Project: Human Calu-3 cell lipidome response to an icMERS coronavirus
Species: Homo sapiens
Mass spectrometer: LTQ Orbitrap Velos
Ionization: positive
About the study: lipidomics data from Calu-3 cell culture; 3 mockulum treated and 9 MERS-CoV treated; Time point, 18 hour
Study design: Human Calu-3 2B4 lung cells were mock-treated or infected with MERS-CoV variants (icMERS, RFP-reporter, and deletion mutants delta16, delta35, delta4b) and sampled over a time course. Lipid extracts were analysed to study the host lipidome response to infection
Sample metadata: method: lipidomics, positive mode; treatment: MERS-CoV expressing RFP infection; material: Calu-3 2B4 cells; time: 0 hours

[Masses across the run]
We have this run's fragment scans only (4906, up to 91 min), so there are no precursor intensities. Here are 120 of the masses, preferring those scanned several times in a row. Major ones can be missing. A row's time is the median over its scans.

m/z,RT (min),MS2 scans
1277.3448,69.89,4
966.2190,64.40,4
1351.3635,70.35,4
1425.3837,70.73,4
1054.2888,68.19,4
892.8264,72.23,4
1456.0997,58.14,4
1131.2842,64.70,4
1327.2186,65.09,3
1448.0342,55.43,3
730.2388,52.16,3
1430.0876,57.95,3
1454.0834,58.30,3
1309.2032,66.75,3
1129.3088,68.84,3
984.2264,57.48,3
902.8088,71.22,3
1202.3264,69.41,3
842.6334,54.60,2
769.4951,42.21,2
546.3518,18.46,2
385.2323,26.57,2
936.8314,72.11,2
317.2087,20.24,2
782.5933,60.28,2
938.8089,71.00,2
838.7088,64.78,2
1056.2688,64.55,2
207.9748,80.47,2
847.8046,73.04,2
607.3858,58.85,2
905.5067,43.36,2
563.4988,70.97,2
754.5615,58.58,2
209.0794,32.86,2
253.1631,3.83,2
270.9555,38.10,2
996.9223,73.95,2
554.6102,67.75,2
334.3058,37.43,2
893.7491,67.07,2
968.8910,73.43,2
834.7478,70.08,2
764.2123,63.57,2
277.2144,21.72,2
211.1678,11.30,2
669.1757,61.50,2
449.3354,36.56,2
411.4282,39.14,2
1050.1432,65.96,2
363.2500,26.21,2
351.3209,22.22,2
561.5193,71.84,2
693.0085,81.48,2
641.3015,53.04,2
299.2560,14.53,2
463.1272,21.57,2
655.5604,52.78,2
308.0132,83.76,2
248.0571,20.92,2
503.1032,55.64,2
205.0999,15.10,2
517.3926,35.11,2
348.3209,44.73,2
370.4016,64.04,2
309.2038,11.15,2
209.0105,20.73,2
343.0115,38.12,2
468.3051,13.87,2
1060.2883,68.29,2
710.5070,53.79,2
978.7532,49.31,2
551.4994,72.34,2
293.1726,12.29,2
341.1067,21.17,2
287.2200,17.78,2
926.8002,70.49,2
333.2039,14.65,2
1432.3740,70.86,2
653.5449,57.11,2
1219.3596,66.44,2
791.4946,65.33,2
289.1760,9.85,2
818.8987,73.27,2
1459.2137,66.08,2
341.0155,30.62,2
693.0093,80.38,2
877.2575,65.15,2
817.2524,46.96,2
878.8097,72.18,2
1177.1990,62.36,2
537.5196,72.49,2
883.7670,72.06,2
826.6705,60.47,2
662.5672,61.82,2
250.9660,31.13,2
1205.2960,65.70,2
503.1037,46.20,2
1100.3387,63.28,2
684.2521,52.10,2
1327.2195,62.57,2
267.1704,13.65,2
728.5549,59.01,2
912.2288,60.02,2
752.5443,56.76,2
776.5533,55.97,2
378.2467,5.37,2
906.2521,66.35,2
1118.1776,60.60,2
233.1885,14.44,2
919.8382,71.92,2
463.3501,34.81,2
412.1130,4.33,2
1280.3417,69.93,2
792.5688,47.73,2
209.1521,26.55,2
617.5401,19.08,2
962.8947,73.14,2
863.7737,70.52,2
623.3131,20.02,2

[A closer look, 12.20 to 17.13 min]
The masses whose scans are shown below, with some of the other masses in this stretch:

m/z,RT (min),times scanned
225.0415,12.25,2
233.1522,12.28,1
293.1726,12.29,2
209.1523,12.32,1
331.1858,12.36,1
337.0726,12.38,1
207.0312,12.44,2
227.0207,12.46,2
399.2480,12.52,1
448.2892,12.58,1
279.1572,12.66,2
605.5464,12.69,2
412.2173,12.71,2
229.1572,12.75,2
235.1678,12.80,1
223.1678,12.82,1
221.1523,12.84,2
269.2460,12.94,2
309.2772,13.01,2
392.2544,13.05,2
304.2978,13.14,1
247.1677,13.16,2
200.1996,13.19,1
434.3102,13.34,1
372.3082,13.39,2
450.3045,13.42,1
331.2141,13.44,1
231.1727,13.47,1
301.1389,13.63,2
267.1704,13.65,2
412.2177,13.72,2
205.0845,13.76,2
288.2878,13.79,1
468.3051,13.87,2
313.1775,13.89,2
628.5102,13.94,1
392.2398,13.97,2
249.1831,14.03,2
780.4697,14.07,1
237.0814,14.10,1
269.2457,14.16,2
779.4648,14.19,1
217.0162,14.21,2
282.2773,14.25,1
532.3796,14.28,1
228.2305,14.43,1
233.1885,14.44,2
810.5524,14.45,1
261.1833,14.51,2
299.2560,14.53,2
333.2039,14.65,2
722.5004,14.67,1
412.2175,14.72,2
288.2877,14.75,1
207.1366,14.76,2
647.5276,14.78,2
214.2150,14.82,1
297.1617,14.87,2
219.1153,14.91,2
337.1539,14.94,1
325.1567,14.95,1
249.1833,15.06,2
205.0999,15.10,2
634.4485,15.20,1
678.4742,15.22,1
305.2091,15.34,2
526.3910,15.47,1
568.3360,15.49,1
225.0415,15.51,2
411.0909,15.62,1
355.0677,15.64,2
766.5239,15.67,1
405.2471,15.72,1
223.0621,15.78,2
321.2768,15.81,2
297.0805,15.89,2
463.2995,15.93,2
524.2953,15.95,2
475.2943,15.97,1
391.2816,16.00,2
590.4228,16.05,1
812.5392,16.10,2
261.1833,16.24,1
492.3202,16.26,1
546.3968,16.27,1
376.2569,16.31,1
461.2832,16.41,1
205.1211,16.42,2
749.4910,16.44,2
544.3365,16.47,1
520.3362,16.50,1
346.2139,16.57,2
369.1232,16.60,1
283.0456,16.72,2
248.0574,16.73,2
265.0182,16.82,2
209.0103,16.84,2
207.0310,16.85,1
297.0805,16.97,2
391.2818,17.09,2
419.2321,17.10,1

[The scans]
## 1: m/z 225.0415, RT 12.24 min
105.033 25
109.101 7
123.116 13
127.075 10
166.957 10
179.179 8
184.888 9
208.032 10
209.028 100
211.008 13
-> Low-mass fragments fit 127.075 C7H11O2+.

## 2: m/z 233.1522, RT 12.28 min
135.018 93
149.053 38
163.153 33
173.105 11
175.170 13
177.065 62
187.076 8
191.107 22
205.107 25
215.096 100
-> Best ion formula, uncertain: C15H21O2+. A better scan would help confirm this. Some main peaks are unassigned, so the spectrum may be mixed.

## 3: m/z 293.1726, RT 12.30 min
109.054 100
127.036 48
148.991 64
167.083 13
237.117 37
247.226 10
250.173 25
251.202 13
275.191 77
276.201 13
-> Composition C17H25O4+; not identified further. A better scan would help confirm this. Some main peaks are unassigned, so the spectrum may be mixed.

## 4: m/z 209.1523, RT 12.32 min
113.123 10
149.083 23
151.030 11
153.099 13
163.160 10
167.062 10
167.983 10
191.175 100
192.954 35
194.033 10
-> Best ion formula, uncertain: C13H21O2+. A better scan would help confirm this. Some main peaks are unassigned, so the spectrum may be mixed.

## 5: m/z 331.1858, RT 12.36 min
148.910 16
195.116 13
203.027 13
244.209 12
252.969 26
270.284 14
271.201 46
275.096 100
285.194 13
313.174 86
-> Best ion formula, uncertain: C18H28NaO4+. A better scan would help confirm this. Some main peaks are unassigned, so the spectrum may be mixed.

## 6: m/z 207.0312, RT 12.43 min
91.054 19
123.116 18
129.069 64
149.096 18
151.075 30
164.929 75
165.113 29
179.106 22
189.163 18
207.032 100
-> Low-mass fragments fit 91.054 C7H7+. Often a marker: 91.054 (benzyl or tropylium); isomers are possible.

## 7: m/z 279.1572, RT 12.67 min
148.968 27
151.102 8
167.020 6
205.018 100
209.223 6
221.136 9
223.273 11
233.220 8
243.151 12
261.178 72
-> Composition C16H23O4+; not identified further. A better scan would help confirm this. Some main peaks are unassigned, so the spectrum may be mixed.

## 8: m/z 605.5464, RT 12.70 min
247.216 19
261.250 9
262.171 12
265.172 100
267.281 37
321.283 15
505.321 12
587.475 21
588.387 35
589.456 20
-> Composition C39H73O4+; not identified further. A better scan would help confirm this.

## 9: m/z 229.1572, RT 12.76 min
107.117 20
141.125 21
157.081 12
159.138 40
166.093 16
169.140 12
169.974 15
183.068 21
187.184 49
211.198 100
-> Composition C16H21O+; not identified further. A better scan would help confirm this. Some main peaks are unassigned, so the spectrum may be mixed.

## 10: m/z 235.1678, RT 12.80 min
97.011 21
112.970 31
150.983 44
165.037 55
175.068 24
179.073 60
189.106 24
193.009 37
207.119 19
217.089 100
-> Composition C15H23O2+; not identified further. A better scan would help confirm this. Some main peaks are unassigned, so the spectrum may be mixed.

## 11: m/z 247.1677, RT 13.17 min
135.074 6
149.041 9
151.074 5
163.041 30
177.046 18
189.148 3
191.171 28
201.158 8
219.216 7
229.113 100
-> Composition C16H23O2+; not identified further. A better scan would help confirm this. Some main peaks are unassigned, so the spectrum may be mixed.

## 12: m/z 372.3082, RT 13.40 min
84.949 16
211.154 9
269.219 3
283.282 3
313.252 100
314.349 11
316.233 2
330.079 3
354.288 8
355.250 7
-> Best ion formula, uncertain: C21H42NO4+. Some main peaks are unassigned, so the spectrum may be mixed.

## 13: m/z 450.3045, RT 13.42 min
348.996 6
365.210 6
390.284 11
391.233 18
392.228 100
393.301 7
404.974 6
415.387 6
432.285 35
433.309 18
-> Precursor loses C3H9N to 391.233, C2H4O2 to 390.284.

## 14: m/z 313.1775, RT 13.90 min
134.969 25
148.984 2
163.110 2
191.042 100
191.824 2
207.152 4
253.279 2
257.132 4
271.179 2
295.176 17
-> Composition C20H25O3+; not identified further. A better scan would help confirm this. Some main peaks are unassigned, so the spectrum may be mixed.

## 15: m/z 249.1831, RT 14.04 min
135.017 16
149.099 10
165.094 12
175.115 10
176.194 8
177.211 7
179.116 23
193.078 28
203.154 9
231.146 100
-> Composition C16H25O2+; not identified further. A better scan would help confirm this. Some main peaks are unassigned, so the spectrum may be mixed.

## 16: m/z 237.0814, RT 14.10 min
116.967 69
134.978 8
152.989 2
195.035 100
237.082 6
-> Likely inorganic or metal-containing ion.

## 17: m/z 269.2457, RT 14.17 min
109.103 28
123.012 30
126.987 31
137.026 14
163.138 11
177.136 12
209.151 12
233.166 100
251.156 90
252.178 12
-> Composition C17H33O2+; not identified further. A better scan would help confirm this. Some main peaks are unassigned, so the spectrum may be mixed.

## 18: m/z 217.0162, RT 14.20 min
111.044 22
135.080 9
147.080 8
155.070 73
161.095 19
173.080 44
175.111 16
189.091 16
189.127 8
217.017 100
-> Low-mass fragments fit 111.044 C6H7O2+.

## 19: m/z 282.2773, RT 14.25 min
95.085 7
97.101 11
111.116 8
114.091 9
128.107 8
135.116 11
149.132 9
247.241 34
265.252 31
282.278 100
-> Tentatively the lipid FA 18:1 amide (C18H35NO, [M+H]+).
Peak formulas, by exact mass: 282.278 = C18H36NO+ (precursor) | 265.252 = C18H33O+ loss of NH3 | 247.241 = C18H31+ loss of H2O + NH3 | 149.132 = C11H17+ | 135.116 = C10H15+ | 128.107 = C7H14NO+ | 114.091 = C6H12NO+ | 111.116 = C8H15+ | 97.101 = C7H13+ | 95.085 = C7H11+

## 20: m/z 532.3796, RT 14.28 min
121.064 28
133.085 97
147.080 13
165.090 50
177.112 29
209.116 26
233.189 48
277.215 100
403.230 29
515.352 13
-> [M+NH4]+ of C28H50O8, probably CC(C)(C)CC(C)(C)c1ccc(OCCOCCOCCOCCOCCOCCOCCO)cc1.
Structure candidates for C28H50O8 [M+NH4]+, most likely first: CC(C)(C)CC(C)(C)c1ccc(OCCOCCOCCOCCOCCOCCOCCO)cc1: 73% | none of these: 27%
Peak formulas, by exact mass: 403.230 = C20H35O8+ from *c1ccc(OCCOCCOCCOCCOCCOCCOCCO)cc1 | 277.215 = C18H29O2+ from *CCOCCOc1ccc(C(C)(C)CC(C)(C)C)cc1 | 233.189 = C16H25O+ from *CCOc1ccc(C(C)(C)CC(C)(C)C)cc1 | 209.116 = C12H17O3+ | 165.090 = C10H13O2+ | 147.080 = C10H11O+ | 121.064 = C8H9O+

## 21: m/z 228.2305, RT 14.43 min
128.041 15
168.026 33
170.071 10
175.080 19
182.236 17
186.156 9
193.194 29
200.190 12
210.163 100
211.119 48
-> Best ion formula, uncertain: C14H30NO+. Some main peaks are unassigned, so the spectrum may be mixed.

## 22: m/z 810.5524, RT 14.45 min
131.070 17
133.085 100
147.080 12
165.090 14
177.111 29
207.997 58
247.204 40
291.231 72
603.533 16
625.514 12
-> Tentatively CCCCCCCCCc1ccc(OCCOCCOCCOCCOCCOCCOCCOCCOCCOCCOCCOCCOCCO)cc1 or a related isomer (C41H76O14, [M+NH4]+). Class: Phenol ethers.
Structure candidates for C41H76O14 [M+NH4]+, most likely first: CCCCCCCCCc1ccc(OCCOCCOCCOCCOCCOCCOCCOCCOCCOCCOCCOCCOCCO)cc1: 38% | CCC(C)CCC(CC)c1ccc(OCCOCCOCCOCCOCCOCCOCCOCCOCCOCCOCCOCCOCCO)cc1: 6% | CCCCCCC(C)(C)c1ccc(OCCOCCOCCOCCOCCOCCOCCOCCOCCOCCOCCOCCOCCO)cc1: 5% | CCCCCC(C)(CC)c1ccc(OCCOCCOCCOCCOCCOCCOCCOCCOCCOCCOCCOCCOCCO)cc1: 4% | none of these: 47%
Peak formulas, by exact mass: 603.533 = C39H71O4+ | 291.231 = C19H31O2+ | 247.204 = C17H27O+ | 177.111 = C8H17O4+ | 165.090 = C10H13O2+ | 147.080 = C10H11O+ | 133.085 = C6H13O3+ | 131.070 = C6H11O3+

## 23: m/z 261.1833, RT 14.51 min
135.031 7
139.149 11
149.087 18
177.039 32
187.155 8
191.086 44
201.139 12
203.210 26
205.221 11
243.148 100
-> Composition C17H25O2+; not identified further. A better scan would help confirm this. Some main peaks are unassigned, so the spectrum may be mixed.

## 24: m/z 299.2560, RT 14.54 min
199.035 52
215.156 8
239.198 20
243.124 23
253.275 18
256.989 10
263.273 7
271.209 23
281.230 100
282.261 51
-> Best ion formula, uncertain: C18H35O3+. Some main peaks are unassigned, so the spectrum may be mixed.

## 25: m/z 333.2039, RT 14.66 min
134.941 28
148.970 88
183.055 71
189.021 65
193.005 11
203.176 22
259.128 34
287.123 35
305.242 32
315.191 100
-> Best ion formula, uncertain: C20H29O4+. Some main peaks are unassigned, so the spectrum may be mixed.

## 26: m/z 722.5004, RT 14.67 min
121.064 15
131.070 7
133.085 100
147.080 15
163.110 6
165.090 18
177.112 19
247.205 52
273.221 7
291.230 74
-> Tentatively CCCCCCCCCc1ccc(OCCOCCOCCOCCOCCOCCOCCOCCOCCOCCOCCO)cc1 or a related isomer (C37H68O12, [M+NH4]+). Class: Phenol ethers.
Structure candidates for C37H68O12 [M+NH4]+, most likely first: CCCCCCCCCc1ccc(OCCOCCOCCOCCOCCOCCOCCOCCOCCOCCOCCO)cc1: 39% | CCCCCCC(C)(C)c1ccc(OCCOCCOCCOCCOCCOCCOCCOCCOCCOCCOCCO)cc1: 5% | CCC(C)CCC(CC)c1ccc(OCCOCCOCCOCCOCCOCCOCCOCCOCCOCCOCCO)cc1: 5% | CCCCCC(C)(CC)c1ccc(OCCOCCOCCOCCOCCOCCOCCOCCOCCOCCOCCO)cc1: 4% | none of these: 47%
Peak formulas, by exact mass: 291.230 = C19H31O2+ | 273.221 = C19H29O+ | 247.205 = C17H27O+ | 177.112 = C8H17O4+ | 165.090 = C10H13O2+ | 163.110 = C11H15O+ | 147.080 = C10H11O+ | 133.085 = C6H13O3+ | 131.070 = C6H11O3+ | 121.064 = C8H9O+

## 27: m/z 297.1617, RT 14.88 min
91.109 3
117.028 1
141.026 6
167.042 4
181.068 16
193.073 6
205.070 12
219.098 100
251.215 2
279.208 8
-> Composition C23H21+; not identified further. A better scan would help confirm this. Some main peaks are unassigned, so the spectrum may be mixed.

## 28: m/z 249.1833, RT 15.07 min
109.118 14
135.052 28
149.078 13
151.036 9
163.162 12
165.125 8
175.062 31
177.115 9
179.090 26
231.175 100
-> C16H25O2+; most likely C16H24O2 as [M+H]+. No structure assigned. Some main peaks are unassigned, so the spectrum may be mixed.

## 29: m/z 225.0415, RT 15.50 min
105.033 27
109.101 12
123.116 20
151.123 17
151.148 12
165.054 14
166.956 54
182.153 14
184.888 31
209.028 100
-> No confident match or formula.

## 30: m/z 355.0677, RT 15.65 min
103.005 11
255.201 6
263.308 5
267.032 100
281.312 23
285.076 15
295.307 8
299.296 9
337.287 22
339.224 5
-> Likely siloxane background ion. A better scan would help confirm this.

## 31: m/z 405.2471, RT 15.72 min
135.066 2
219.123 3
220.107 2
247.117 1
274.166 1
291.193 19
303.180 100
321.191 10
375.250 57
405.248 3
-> Candidate ion formulas, none certain: C21H33N4O4+ 0.36.

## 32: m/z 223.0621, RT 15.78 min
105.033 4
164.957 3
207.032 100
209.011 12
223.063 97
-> Likely siloxane background ion.

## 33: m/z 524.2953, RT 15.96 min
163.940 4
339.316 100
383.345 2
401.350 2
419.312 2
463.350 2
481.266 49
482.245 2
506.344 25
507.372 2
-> Composition C24H47NO9P+; not identified further. Class: Glycerophospholipids. A better scan would help confirm this.

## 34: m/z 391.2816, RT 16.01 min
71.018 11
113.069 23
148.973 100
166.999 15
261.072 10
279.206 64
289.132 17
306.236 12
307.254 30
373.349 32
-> Best ion formula, uncertain: C24H39O4+. Some main peaks are unassigned, so the spectrum may be mixed.

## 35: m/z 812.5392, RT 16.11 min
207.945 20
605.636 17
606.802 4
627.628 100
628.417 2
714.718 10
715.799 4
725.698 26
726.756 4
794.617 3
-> Best ion formula, uncertain: C44H79NO10P+. A better scan would help confirm this. Some main peaks are unassigned, so the spectrum may be mixed.

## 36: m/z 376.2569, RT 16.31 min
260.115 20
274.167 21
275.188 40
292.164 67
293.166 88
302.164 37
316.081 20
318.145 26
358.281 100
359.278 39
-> Best ion formula, uncertain: C21H34N3O3+. A better scan would help confirm this.

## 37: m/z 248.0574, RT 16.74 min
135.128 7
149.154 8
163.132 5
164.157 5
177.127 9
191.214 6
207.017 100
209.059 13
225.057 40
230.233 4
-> Likely siloxane background ion. A better scan would help confirm this.

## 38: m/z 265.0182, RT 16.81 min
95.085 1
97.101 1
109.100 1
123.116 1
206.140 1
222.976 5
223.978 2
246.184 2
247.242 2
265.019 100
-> Not annotated.

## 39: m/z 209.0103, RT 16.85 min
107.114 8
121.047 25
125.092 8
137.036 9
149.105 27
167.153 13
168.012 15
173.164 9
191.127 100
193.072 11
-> Unknown.

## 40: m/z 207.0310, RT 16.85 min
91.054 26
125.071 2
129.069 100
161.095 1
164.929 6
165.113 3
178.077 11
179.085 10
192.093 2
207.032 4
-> Low-mass fragments fit 91.054 C7H7+. Often a marker: 91.054 (benzyl or tropylium); isomers are possible.

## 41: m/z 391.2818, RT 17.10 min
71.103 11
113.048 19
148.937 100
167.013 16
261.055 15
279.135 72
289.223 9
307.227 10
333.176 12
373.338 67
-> Best ion formula, uncertain: C24H39O4+. Some main peaks are unassigned, so the spectrum may be mixed.

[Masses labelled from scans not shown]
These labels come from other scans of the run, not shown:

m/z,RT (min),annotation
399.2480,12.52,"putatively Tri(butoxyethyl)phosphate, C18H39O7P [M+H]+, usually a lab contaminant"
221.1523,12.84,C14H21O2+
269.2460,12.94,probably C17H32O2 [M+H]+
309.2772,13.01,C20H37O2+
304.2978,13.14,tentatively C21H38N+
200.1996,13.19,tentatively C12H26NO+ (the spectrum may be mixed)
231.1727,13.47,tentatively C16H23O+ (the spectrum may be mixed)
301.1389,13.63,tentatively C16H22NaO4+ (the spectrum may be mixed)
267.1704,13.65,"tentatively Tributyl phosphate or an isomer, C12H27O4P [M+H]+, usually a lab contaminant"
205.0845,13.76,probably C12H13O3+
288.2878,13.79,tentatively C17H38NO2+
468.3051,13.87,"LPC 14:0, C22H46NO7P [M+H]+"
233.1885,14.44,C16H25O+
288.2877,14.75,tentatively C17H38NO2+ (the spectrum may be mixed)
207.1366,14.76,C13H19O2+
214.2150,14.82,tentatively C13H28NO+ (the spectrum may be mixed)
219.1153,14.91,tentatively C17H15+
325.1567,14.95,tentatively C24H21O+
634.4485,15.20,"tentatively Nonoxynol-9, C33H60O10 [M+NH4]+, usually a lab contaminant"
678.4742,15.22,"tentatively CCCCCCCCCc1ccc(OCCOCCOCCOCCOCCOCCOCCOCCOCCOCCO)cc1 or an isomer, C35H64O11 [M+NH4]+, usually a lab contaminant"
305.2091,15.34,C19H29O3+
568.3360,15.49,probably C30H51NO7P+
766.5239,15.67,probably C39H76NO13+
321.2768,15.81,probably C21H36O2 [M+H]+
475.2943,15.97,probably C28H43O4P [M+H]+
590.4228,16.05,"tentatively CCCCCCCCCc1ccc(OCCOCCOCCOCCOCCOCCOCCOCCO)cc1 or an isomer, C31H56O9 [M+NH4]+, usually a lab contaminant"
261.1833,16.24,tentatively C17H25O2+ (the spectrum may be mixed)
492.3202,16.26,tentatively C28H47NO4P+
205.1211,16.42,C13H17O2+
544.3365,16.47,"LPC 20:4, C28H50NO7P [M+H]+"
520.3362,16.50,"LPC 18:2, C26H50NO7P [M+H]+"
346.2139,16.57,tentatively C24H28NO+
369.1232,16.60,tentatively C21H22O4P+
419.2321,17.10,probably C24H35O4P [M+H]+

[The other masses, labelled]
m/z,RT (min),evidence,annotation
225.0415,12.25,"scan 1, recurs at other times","unknown (perhaps background, or a peak's tail)"
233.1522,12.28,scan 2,tentatively C15H21O2+ (the spectrum may be mixed)
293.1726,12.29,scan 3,probably C17H25O4+ (the spectrum may be mixed)
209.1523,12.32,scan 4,tentatively C13H21O2+ (the spectrum may be mixed)
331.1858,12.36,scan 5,tentatively C18H28NaO4+ (the spectrum may be mixed)
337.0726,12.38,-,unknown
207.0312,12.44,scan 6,unknown
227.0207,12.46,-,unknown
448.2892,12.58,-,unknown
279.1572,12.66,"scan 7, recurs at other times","probably C16H23O4+ (the spectrum may be mixed) (perhaps background, or a peak's tail)"
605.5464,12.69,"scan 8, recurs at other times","probably C39H73O4+ (perhaps background, or a peak's tail)"
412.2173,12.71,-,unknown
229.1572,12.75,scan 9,probably C16H21O+ (the spectrum may be mixed)
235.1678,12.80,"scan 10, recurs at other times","probably C15H23O2+ (the spectrum may be mixed) (perhaps background, or a peak's tail)"
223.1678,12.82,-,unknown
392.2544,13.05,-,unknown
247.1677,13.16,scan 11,probably C16H23O2+ (the spectrum may be mixed)
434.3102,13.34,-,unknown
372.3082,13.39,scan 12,tentatively C21H42NO4+ (the spectrum may be mixed)
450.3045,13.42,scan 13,unknown
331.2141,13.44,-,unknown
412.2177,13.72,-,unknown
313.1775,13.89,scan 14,probably C20H25O3+ (the spectrum may be mixed)
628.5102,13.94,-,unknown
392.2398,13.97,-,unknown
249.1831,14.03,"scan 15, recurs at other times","probably C16H25O2+ (the spectrum may be mixed) (perhaps background, or a peak's tail)"
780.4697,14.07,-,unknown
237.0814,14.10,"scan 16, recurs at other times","probably an inorganic or metal-containing ion (perhaps background, or a peak's tail)"
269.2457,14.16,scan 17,probably C17H33O2+ (the spectrum may be mixed)
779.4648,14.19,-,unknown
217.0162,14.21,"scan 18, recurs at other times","unknown (perhaps background, or a peak's tail)"
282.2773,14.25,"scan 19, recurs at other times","tentatively FA 18:1 amide, C18H35NO [M+H]+, usually a lab contaminant (perhaps background, or a peak's tail)"
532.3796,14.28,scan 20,"likely CC(C)(C)CC(C)(C)c1ccc(OCCOCCOCCOCCOCCOCCOCCO)cc1, C28H50O8 [M+NH4]+, usually a lab contaminant"
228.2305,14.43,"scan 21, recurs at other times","tentatively C14H30NO+ (the spectrum may be mixed) (perhaps background, or a peak's tail)"
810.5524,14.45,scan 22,"tentatively CCCCCCCCCc1ccc(OCCOCCOCCOCCOCCOCCOCCOCCOCCOCCOCCOCCOCCO)cc1 or an isomer, C41H76O14 [M+NH4]+, usually a lab contaminant"
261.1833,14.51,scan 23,probably C17H25O2+ (the spectrum may be mixed)
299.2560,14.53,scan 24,tentatively C18H35O3+ (the spectrum may be mixed)
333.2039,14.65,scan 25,tentatively C20H29O4+ (the spectrum may be mixed)
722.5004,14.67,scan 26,"tentatively CCCCCCCCCc1ccc(OCCOCCOCCOCCOCCOCCOCCOCCOCCOCCOCCO)cc1 or an isomer, C37H68O12 [M+NH4]+, usually a lab contaminant"
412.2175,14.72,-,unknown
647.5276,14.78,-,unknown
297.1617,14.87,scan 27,probably C23H21+ (the spectrum may be mixed)
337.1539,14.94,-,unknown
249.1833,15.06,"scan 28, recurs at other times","probably C16H24O2 [M+H]+ (the spectrum may be mixed) (perhaps background, or a peak's tail)"
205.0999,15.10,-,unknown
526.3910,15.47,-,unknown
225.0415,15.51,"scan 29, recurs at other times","unknown (perhaps background, or a peak's tail)"
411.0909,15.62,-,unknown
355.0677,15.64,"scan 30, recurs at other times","probably a siloxane background ion (perhaps background, or a peak's tail)"
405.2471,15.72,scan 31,unknown
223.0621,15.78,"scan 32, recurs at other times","probably a siloxane background ion (perhaps background, or a peak's tail)"
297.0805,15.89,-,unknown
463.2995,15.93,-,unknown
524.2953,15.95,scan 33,probably C24H47NO9P+
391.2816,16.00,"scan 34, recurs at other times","tentatively C24H39O4+ (the spectrum may be mixed) (perhaps background, or a peak's tail)"
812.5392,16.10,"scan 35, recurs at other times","tentatively C44H79NO10P+ (the spectrum may be mixed) (perhaps background, or a peak's tail)"
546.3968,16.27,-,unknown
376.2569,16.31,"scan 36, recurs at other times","tentatively C21H34N3O3+ (perhaps background, or a peak's tail)"
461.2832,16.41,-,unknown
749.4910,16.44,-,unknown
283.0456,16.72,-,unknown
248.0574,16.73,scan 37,probably a siloxane background ion
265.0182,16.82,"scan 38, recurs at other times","unknown (perhaps background, or a peak's tail)"
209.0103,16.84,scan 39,unknown
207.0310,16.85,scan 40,unknown
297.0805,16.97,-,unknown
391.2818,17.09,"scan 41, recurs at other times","tentatively C24H39O4+ (the spectrum may be mixed) (perhaps background, or a peak's tail)"